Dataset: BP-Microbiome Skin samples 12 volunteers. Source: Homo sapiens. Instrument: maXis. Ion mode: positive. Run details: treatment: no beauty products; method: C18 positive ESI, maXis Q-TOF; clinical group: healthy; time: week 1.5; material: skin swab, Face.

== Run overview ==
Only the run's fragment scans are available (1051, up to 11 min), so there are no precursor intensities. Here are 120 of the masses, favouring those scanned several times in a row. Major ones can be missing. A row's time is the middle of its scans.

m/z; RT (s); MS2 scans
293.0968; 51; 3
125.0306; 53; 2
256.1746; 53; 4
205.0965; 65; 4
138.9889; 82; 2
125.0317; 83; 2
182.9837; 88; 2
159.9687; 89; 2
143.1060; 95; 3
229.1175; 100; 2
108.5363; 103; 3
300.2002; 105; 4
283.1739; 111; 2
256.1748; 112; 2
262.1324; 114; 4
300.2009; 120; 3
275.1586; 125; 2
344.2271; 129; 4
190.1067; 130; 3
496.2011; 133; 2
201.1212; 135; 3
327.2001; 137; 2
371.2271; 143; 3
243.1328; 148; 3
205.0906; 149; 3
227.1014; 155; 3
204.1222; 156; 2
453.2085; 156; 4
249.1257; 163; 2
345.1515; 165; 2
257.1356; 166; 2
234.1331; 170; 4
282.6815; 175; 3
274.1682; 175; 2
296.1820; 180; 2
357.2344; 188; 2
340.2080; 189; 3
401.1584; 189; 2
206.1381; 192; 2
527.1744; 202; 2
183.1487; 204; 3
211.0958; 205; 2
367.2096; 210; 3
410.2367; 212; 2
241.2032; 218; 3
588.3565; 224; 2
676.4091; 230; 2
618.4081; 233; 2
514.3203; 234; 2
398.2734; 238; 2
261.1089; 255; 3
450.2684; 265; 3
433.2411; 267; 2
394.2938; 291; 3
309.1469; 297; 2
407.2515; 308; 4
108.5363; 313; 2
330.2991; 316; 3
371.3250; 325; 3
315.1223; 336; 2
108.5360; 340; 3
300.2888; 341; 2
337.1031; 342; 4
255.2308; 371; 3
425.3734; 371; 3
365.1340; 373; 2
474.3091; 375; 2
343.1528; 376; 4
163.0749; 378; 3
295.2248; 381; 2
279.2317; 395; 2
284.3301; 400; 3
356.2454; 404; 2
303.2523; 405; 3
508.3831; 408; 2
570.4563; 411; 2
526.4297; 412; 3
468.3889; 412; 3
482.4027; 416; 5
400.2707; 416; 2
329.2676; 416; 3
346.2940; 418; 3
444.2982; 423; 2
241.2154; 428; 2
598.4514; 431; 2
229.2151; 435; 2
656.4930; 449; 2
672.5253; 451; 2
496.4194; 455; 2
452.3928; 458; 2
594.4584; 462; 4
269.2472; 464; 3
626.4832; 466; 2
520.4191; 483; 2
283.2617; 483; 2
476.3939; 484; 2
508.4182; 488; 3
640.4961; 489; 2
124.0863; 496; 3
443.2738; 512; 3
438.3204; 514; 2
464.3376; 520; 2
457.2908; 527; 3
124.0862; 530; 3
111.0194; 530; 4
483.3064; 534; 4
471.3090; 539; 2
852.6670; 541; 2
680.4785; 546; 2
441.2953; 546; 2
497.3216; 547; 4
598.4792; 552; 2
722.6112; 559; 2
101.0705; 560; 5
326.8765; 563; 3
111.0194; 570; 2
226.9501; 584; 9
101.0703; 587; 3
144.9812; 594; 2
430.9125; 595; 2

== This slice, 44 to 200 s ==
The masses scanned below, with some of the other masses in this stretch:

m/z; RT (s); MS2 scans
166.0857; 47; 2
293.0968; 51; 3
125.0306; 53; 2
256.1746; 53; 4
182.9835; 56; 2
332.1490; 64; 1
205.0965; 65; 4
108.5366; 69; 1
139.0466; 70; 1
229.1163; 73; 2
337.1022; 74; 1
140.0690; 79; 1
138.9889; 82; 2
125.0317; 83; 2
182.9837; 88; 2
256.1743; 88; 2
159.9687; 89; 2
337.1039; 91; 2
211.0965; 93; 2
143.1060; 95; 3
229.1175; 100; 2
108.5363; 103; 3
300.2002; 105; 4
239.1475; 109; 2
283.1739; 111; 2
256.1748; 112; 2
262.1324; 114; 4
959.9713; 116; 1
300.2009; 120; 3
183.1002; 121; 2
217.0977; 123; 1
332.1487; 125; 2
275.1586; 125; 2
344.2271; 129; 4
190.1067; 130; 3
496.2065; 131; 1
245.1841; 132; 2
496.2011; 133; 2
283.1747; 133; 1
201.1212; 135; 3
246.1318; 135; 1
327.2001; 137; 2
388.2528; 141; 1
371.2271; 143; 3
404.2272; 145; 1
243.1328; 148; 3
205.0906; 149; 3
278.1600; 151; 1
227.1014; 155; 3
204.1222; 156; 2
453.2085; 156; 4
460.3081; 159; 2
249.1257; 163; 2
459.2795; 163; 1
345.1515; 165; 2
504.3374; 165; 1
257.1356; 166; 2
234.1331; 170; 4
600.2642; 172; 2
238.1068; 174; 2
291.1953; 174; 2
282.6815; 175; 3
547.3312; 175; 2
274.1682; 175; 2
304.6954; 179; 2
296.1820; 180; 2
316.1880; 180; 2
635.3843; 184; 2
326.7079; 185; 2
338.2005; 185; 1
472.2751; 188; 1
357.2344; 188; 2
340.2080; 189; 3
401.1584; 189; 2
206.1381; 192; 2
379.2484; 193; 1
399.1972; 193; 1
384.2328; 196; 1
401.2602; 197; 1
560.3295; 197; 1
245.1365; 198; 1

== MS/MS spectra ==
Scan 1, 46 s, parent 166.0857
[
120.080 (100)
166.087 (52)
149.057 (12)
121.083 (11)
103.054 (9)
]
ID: [M+H]+ of Phenylalanine (C9H11NO2); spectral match. NC(Cc1ccccc1)C(=O)O.
Peak formulas, by exact mass:
m/z 103.054 C8H7+
m/z 120.080 C8H10N+
m/z 166.087 precursor

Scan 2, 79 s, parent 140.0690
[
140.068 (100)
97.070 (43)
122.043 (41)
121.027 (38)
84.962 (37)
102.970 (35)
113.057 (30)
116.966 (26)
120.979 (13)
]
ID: Best ion formula, uncertain: C5H11NNaO2+. Another ion of the same compound would help confirm this.

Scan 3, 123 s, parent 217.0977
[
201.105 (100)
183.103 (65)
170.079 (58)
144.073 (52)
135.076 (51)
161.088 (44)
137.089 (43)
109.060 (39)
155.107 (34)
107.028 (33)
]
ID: Best ion formula, uncertain: C12H13N2O2+. This scan alone may not settle the call. Much of the strong signal is not assigned to this ion.

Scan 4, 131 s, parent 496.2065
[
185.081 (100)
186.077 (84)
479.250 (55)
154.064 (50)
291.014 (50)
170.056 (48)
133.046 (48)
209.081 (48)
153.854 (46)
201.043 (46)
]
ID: Ion formula C20H34NO13+; adduct and structure open. This scan alone may not settle the call. Estimated probability 0.93.
Peak formulas, by exact mass:
m/z 154.064 C11H8N+
m/z 185.081 C9H13O4+
m/z 186.077 C8H12NO4+
m/z 209.081 C11H13O4+

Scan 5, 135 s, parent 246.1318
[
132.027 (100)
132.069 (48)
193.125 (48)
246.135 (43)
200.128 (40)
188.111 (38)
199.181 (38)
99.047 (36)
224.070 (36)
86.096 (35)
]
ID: Best ion formula, uncertain: C11H20NO5+. This spectrum alone may not be enough to confirm it. Much of the strong signal is not assigned to this ion.

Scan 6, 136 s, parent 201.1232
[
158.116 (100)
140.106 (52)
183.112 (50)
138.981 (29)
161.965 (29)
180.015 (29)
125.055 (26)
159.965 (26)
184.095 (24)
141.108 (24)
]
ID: C9H17N2O3+; most likely C9H16N2O3 as [M+H]+. No structure assigned.

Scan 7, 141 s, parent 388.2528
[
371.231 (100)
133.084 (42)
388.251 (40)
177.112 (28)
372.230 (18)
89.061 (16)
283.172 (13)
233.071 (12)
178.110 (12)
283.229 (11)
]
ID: Likely Octaethylene glycol, OCCOCCOCCOCCOCCOCCOCCOCCO (C16H34O9, [M+NH4]+). Estimated probability 0.83.
Chance of each structure for C16H34O9 [M+NH4]+:
Octaethylene glycol, OCCOCCOCCOCCOCCOCCOCCOCCO: 83%
not listed: 17%
Peak formulas, by exact mass:
m/z 89.061 C4H9O2+
m/z 177.112 C8H17O4+
m/z 371.231 C16H35O9+
m/z 388.251 precursor

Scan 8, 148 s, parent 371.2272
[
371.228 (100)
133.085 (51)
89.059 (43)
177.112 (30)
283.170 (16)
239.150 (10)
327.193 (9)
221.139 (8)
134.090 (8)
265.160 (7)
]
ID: Comes out with scan 7, and the two masses fit one molecule, C16H34O9, as [M+NH4]+ there and [M+H]+ here. That would make the ion C16H35O9+.
Peak formulas, by exact mass:
m/z 89.059 C4H9O2+
m/z 133.085 C6H13O3+
m/z 177.112 C8H17O4+
m/z 221.139 C10H21O5+
m/z 239.150 C10H23O6+
m/z 371.228 precursor

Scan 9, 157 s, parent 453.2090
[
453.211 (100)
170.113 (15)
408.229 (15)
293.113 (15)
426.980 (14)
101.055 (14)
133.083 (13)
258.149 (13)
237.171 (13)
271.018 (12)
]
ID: Best ion formula, uncertain: C18H38KO10+. Another ion of the same compound would help confirm this. Much of the strong signal is not assigned to this ion.

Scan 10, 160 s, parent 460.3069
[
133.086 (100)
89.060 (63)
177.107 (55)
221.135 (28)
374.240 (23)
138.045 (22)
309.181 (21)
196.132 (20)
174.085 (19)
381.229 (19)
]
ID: Fragments with one fitting formula: 89.060 C4H9O2+. Possible markers: 89.060 (polyethylene glycol unit).

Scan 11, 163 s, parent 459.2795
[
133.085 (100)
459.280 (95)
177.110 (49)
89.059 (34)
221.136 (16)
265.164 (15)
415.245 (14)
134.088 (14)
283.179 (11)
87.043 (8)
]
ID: [M+H]+ of C20H42O11: decaethylene glycol, OCCOCCOCCOCCOCCOCCOCCOCCOCCOCCO. Estimated probability 0.92. Likely class: Organooxygen compounds.
Chance of each structure for C20H42O11 [M+H]+:
decaethylene glycol, OCCOCCOCCOCCOCCOCCOCCOCCOCCOCCO: 92%
not listed: 8%
Peak formulas, by exact mass:
m/z 87.043 C4H7O2+
m/z 89.059 C4H9O2+
m/z 133.085 C6H13O3+
m/z 177.110 C8H17O4+
m/z 265.164 C12H25O6+
m/z 459.280 precursor

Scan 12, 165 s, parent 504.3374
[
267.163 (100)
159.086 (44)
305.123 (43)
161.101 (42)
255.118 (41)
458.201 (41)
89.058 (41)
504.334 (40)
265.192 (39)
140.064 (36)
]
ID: Best ion formula, uncertain: C22H50NO11+. This spectrum alone may not be enough to confirm it.

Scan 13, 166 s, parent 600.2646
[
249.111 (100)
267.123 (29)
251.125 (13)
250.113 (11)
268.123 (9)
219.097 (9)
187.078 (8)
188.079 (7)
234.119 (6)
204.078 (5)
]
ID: Likely Lyoniresinol 9'-glucoside, COc1cc(C2c3c(cc(OC)c(O)c3OC)CC(CO)C2COC2OC(CO)C(O)C(O)C2O)cc(OC)c1O or a close isomer (C28H38O13, [M+NH4]+). This scan alone may not settle the call. Estimated probability 0.88.
Chance of each structure for C28H38O13 [M+NH4]+:
Lyoniresinol 9'-glucoside, COc1cc(C2c3c(cc(OC)c(O)c3OC)CC(CO)C2COC2OC(CO)C(O)C(O)C2O)cc(OC)c1O: 40%
Lyoniresinol 9-glucoside, COc1cc(C2c3c(cc(OC)c(O)c3OC)CC(COC3OC(CO)C(O)C(O)C3O)C2CO)cc(OC)c1O: 15%
not listed: 45%
Peak formulas, by exact mass:
m/z 249.111 C14H17O4+
m/z 267.123 C14H19O5+

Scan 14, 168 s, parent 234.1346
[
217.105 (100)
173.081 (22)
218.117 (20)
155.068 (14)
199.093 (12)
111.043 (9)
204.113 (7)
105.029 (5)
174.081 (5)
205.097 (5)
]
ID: Likely Lactone G (AA-DEG), O=C1CCCCC(=O)OCCOCCO1 (C10H16O5, [M+NH4]+). This scan alone may not settle the call. Estimated probability 0.80.
Chance of each structure for C10H16O5 [M+NH4]+:
Lactone G (AA-DEG), O=C1CCCCC(=O)OCCOCCO1: 80%
not listed: 20%
Peak formulas, by exact mass:
m/z 111.043 C6H7O2+
m/z 173.081 C8H13O4+
m/z 217.105 C10H17O5+

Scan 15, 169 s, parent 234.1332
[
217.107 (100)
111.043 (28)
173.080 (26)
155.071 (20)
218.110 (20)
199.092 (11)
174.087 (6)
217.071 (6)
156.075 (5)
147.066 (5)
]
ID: Likely Lactone G (AA-DEG), O=C1CCCCC(=O)OCCOCCO1 (C10H16O5, [M+NH4]+). Estimated probability 0.80.
Chance of each structure for C10H16O5 [M+NH4]+:
Lactone G (AA-DEG), O=C1CCCCC(=O)OCCOCCO1: 80%
not listed: 20%
Peak formulas, by exact mass:
m/z 111.043 C6H7O2+
m/z 147.066 C6H11O4+
m/z 155.071 C8H11O3+
m/z 173.080 C8H13O4+
m/z 217.107 C10H17O5+

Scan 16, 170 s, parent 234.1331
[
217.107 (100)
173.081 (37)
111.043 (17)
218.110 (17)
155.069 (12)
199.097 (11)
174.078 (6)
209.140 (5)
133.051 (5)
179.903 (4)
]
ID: Ion formula C10H20NO5+; adduct and structure open. Estimated probability 1.00.
Peak formulas, by exact mass:
m/z 111.043 C6H7O2+
m/z 155.069 C8H11O3+
m/z 173.081 C8H13O4+
m/z 199.097 C10H15O4+
m/z 217.107 C10H17O5+

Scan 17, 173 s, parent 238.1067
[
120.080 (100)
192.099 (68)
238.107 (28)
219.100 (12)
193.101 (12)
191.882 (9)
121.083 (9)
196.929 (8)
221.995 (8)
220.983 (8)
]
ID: Likely N-lactoyl-phenylalanine, CC(O)C(=O)NC(Cc1ccccc1)C(=O)O or a close isomer (C12H15NO4, [M+H]+). Estimated probability 0.75.
Chance of each structure for C12H15NO4 [M+H]+:
N-lactoyl-phenylalanine, CC(O)C(=O)NC(Cc1ccccc1)C(=O)O: 43%
2-[(2-methoxyacetyl)amino]-3-phenylpropanoic acid, COCC(=O)NC(Cc1ccccc1)C(=O)O: 6%
not listed: 51%
Peak formulas, by exact mass:
m/z 120.080 C8H10N+
m/z 238.107 precursor

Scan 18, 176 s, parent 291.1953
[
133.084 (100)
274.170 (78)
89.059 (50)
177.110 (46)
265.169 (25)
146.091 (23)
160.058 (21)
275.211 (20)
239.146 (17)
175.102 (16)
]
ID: Best ion formula, uncertain: C18H27O3+. Much of the strong signal is not assigned to this ion.

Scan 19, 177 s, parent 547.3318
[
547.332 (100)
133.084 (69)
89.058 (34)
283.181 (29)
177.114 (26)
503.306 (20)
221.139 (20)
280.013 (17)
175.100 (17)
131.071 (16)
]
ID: Ion formula C24H51O13+; adduct and structure open. This scan alone may not settle the call. Much of the strong signal is not assigned to this ion.

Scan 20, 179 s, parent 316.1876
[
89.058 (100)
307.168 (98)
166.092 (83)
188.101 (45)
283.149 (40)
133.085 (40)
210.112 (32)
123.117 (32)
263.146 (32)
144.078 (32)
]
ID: Fragments with one fitting formula: 123.117 C9H15+, 89.058 C4H9O2+. Possible markers: 89.058 (polyethylene glycol unit).

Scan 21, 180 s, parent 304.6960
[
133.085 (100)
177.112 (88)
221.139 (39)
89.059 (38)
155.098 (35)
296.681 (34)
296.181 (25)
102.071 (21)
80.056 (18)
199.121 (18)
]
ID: Fragments with one fitting formula: 89.059 C4H9O2+. Possible markers: 89.059 (polyethylene glycol unit).

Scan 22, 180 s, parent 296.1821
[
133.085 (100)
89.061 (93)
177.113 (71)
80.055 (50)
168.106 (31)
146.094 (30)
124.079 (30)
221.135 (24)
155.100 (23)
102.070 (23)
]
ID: Fragments with one fitting formula: 89.061 C4H9O2+. Possible markers: 89.061 (polyethylene glycol unit).

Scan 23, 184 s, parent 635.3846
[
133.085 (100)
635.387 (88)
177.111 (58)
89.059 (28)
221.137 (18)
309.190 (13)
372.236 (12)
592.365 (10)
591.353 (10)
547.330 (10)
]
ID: [M+H]+ of C28H58O15; best candidate, uncertain: HO-PEG14-OH, OCCOCCOCCOCCOCCOCCOCCOCCOCCOCCOCCOCCOCCOCCO. Estimated probability 0.62.
Chance of each structure for C28H58O15 [M+H]+:
HO-PEG14-OH, OCCOCCOCCOCCOCCOCCOCCOCCOCCOCCOCCOCCOCCOCCO: 62%
not listed: 38%
Peak formulas, by exact mass:
m/z 89.059 C4H9O2+
m/z 133.085 C6H13O3+
m/z 177.111 C8H17O4+
m/z 221.137 C10H21O5+
m/z 309.190 C14H29O7+
m/z 547.330 C24H51O13+
m/z 591.353 C26H55O14+
m/z 635.387 precursor

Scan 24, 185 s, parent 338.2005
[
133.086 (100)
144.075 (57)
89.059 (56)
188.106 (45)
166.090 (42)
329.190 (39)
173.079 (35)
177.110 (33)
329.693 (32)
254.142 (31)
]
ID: Fragments with one fitting formula: 89.059 C4H9O2+. Possible markers: 89.059 (polyethylene glycol unit).

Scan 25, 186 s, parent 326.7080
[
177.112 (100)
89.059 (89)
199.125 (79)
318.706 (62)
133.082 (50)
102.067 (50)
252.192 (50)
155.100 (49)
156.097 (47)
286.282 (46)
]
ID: Fragments with one fitting formula: 89.059 C4H9O2+. Possible markers: 89.059 (polyethylene glycol unit).

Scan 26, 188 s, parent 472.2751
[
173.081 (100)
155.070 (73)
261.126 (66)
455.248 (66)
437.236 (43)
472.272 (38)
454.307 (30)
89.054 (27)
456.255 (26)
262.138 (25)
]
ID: Precursor loses NH3 to 455.248, H2O + NH3 to 437.236.

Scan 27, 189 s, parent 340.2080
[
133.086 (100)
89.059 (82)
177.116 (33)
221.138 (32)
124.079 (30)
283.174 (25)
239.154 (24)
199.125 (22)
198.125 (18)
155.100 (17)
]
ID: Fragments with one fitting formula: 89.059 C4H9O2+. Possible markers: 89.059 (polyethylene glycol unit).

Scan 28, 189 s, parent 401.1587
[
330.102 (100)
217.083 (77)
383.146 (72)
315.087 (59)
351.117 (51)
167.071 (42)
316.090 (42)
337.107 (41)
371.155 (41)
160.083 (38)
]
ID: Best ion formula, uncertain: C22H25O7+. This scan alone may not settle the call. Much of the strong signal is not assigned to this ion.

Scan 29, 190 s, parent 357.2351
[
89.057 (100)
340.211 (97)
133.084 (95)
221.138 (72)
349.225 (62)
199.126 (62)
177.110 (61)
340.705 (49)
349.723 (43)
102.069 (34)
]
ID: Unknown.

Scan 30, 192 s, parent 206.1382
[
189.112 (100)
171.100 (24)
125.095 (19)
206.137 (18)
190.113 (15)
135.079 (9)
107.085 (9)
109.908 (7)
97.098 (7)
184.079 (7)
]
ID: Likely Azelaic acid, O=C(O)CCCCCCCC(=O)O (C9H16O4, [M+NH4]+). This scan alone may not settle the call. Estimated probability 0.80.
Chance of each structure for C9H16O4 [M+NH4]+:
Azelaic acid, O=C(O)CCCCCCCC(=O)O: 80%
not listed: 20%
Peak formulas, by exact mass:
m/z 107.085 C8H11+
m/z 125.095 C8H13O+
m/z 135.079 C9H11O+
m/z 189.112 C9H17O4+
m/z 206.137 precursor

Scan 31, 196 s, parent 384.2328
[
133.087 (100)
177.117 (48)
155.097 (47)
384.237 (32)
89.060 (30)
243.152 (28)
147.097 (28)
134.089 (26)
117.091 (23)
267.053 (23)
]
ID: Fragments with one fitting formula: 89.060 C4H9O2+. Possible markers: 89.060 (polyethylene glycol unit).

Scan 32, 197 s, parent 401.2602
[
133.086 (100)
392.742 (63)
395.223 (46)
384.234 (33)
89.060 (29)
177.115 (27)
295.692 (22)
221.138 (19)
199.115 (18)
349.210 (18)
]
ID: Precursor loses NH3 to 384.234. Fragments with one fitting formula: 89.060 C4H9O2+. Possible markers: 89.060 (polyethylene glycol unit).

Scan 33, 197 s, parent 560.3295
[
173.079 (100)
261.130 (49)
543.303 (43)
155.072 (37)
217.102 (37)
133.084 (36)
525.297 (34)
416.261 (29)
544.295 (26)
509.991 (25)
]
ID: Precursor loses NH3 to 543.303.

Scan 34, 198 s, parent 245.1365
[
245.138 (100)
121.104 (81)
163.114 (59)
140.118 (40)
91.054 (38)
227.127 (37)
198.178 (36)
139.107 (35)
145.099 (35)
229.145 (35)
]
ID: Best ion formula, uncertain: C12H21O5+. This scan alone may not settle the call. Much of the strong signal is not assigned to this ion.

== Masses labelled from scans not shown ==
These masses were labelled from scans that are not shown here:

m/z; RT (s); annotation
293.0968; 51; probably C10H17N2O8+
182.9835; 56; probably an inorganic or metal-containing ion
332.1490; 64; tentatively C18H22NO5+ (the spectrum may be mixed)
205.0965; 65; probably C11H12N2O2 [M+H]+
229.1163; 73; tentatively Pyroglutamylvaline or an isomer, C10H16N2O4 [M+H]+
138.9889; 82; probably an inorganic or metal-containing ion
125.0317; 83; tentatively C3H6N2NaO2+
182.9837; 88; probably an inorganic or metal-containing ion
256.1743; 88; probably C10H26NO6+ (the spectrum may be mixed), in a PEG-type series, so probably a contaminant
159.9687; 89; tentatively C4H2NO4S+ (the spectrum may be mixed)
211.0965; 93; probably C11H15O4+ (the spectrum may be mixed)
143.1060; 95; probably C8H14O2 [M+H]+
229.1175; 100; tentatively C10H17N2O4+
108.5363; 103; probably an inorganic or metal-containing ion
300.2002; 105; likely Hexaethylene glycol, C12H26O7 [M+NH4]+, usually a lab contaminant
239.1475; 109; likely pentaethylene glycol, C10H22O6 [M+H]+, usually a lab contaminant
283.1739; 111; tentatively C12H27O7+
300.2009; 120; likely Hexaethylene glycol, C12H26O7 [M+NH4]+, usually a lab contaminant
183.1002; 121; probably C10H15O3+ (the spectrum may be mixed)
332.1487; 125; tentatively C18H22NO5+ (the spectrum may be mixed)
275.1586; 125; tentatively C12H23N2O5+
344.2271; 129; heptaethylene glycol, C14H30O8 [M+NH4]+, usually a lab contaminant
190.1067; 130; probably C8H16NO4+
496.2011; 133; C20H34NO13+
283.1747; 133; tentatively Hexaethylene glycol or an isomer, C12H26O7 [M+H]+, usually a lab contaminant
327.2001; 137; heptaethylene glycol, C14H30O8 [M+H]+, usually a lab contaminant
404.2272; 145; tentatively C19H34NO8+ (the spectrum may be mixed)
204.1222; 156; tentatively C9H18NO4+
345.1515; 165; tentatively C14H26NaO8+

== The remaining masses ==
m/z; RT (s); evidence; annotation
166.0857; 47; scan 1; putatively Phenylalanine, C9H11NO2 [M+H]+
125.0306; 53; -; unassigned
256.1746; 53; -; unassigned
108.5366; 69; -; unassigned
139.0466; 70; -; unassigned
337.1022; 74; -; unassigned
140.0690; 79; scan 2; tentatively C5H11NNaO2+
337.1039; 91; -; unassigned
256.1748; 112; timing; probably [M+NH4]+ of the molecule that gives 239.1475 (likely pentaethylene glycol), usually a lab contaminant
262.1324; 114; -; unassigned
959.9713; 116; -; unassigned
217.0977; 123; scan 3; tentatively C12H13N2O2+ (the spectrum may be mixed)
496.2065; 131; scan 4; probably C20H34NO13+
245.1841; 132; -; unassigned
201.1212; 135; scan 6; probably C9H16N2O3 [M+H]+
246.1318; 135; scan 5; tentatively C11H20NO5+ (the spectrum may be mixed)
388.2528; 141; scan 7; likely Octaethylene glycol, C16H34O9 [M+NH4]+, usually a lab contaminant
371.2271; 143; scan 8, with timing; probably [M+H]+ of the molecule that gives 388.2528 (likely Octaethylene glycol), usually a lab contaminant
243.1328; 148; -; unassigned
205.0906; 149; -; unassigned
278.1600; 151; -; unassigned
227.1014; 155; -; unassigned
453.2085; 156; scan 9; tentatively C18H38KO10+ (the spectrum may be mixed)
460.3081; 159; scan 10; unassigned
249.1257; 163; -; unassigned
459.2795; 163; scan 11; decaethylene glycol, C20H42O11 [M+H]+, usually a lab contaminant
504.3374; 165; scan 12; tentatively C22H50NO11+
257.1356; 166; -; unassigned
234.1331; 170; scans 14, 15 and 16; likely Lactone G (AA-DEG), C10H16O5 [M+NH4]+, usually a lab contaminant
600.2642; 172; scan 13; likely Lyoniresinol 9'-glucoside or an isomer, C28H38O13 [M+NH4]+
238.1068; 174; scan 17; likely N-lactoyl-phenylalanine or an isomer, C12H15NO4 [M+H]+
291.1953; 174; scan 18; tentatively C18H27O3+ (the spectrum may be mixed)
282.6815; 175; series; likely a PEG-type polymer or detergent, one of a series 44.026 Da apart in neutral mass
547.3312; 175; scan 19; probably C24H51O13+ (the spectrum may be mixed)
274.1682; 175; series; likely a PEG-type polymer or detergent, one of a series 44.026 Da apart in neutral mass
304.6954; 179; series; likely a PEG-type polymer or detergent, one of a series 44.026 Da apart in neutral mass
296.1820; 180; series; likely a PEG-type polymer or detergent, one of a series 44.026 Da apart in neutral mass
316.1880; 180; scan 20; unassigned
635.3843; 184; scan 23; tentatively HO-PEG14-OH, C28H58O15 [M+H]+, usually a lab contaminant
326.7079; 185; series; likely a PEG-type polymer or detergent, one of a series 44.026 Da apart in neutral mass
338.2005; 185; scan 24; unassigned
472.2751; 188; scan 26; unassigned
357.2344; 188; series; likely a PEG-type polymer or detergent, one of a series 44.026 Da apart in neutral mass
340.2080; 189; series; likely a PEG-type polymer or detergent, one of a series 44.026 Da apart in neutral mass
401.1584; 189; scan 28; tentatively C22H25O7+ (the spectrum may be mixed)
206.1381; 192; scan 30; likely Azelaic acid, C9H16O4 [M+NH4]+
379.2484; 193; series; likely a PEG-type polymer or detergent, one of a series 44.026 Da apart in neutral mass
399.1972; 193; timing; probably [2M+Na]+ of the molecule that gives 206.1381 (likely Azelaic acid)
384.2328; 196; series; likely a PEG-type polymer or detergent, one of a series 44.026 Da apart in neutral mass
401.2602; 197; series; likely a PEG-type polymer or detergent, one of a series 44.026 Da apart in neutral mass
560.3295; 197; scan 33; unassigned
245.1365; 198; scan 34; tentatively C12H21O5+ (the spectrum may be mixed)

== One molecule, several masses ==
- At 109 s, 2 masses probably come from one molecule, likely pentaethylene glycol (C10H22O6), usually a lab contaminant: 239.1475 [M+H]+ and 256.1748 [M+NH4]+.
- At 141 s, 2 masses probably come from one molecule, likely Octaethylene glycol (C16H34O9), usually a lab contaminant: 388.2528 [M+NH4]+ and 371.2271 [M+H]+.
- At 192 s, 2 masses probably come from one molecule, likely Azelaic acid (C9H16O4): 206.1381 [M+NH4]+ and 399.1972 [2M+Na]+.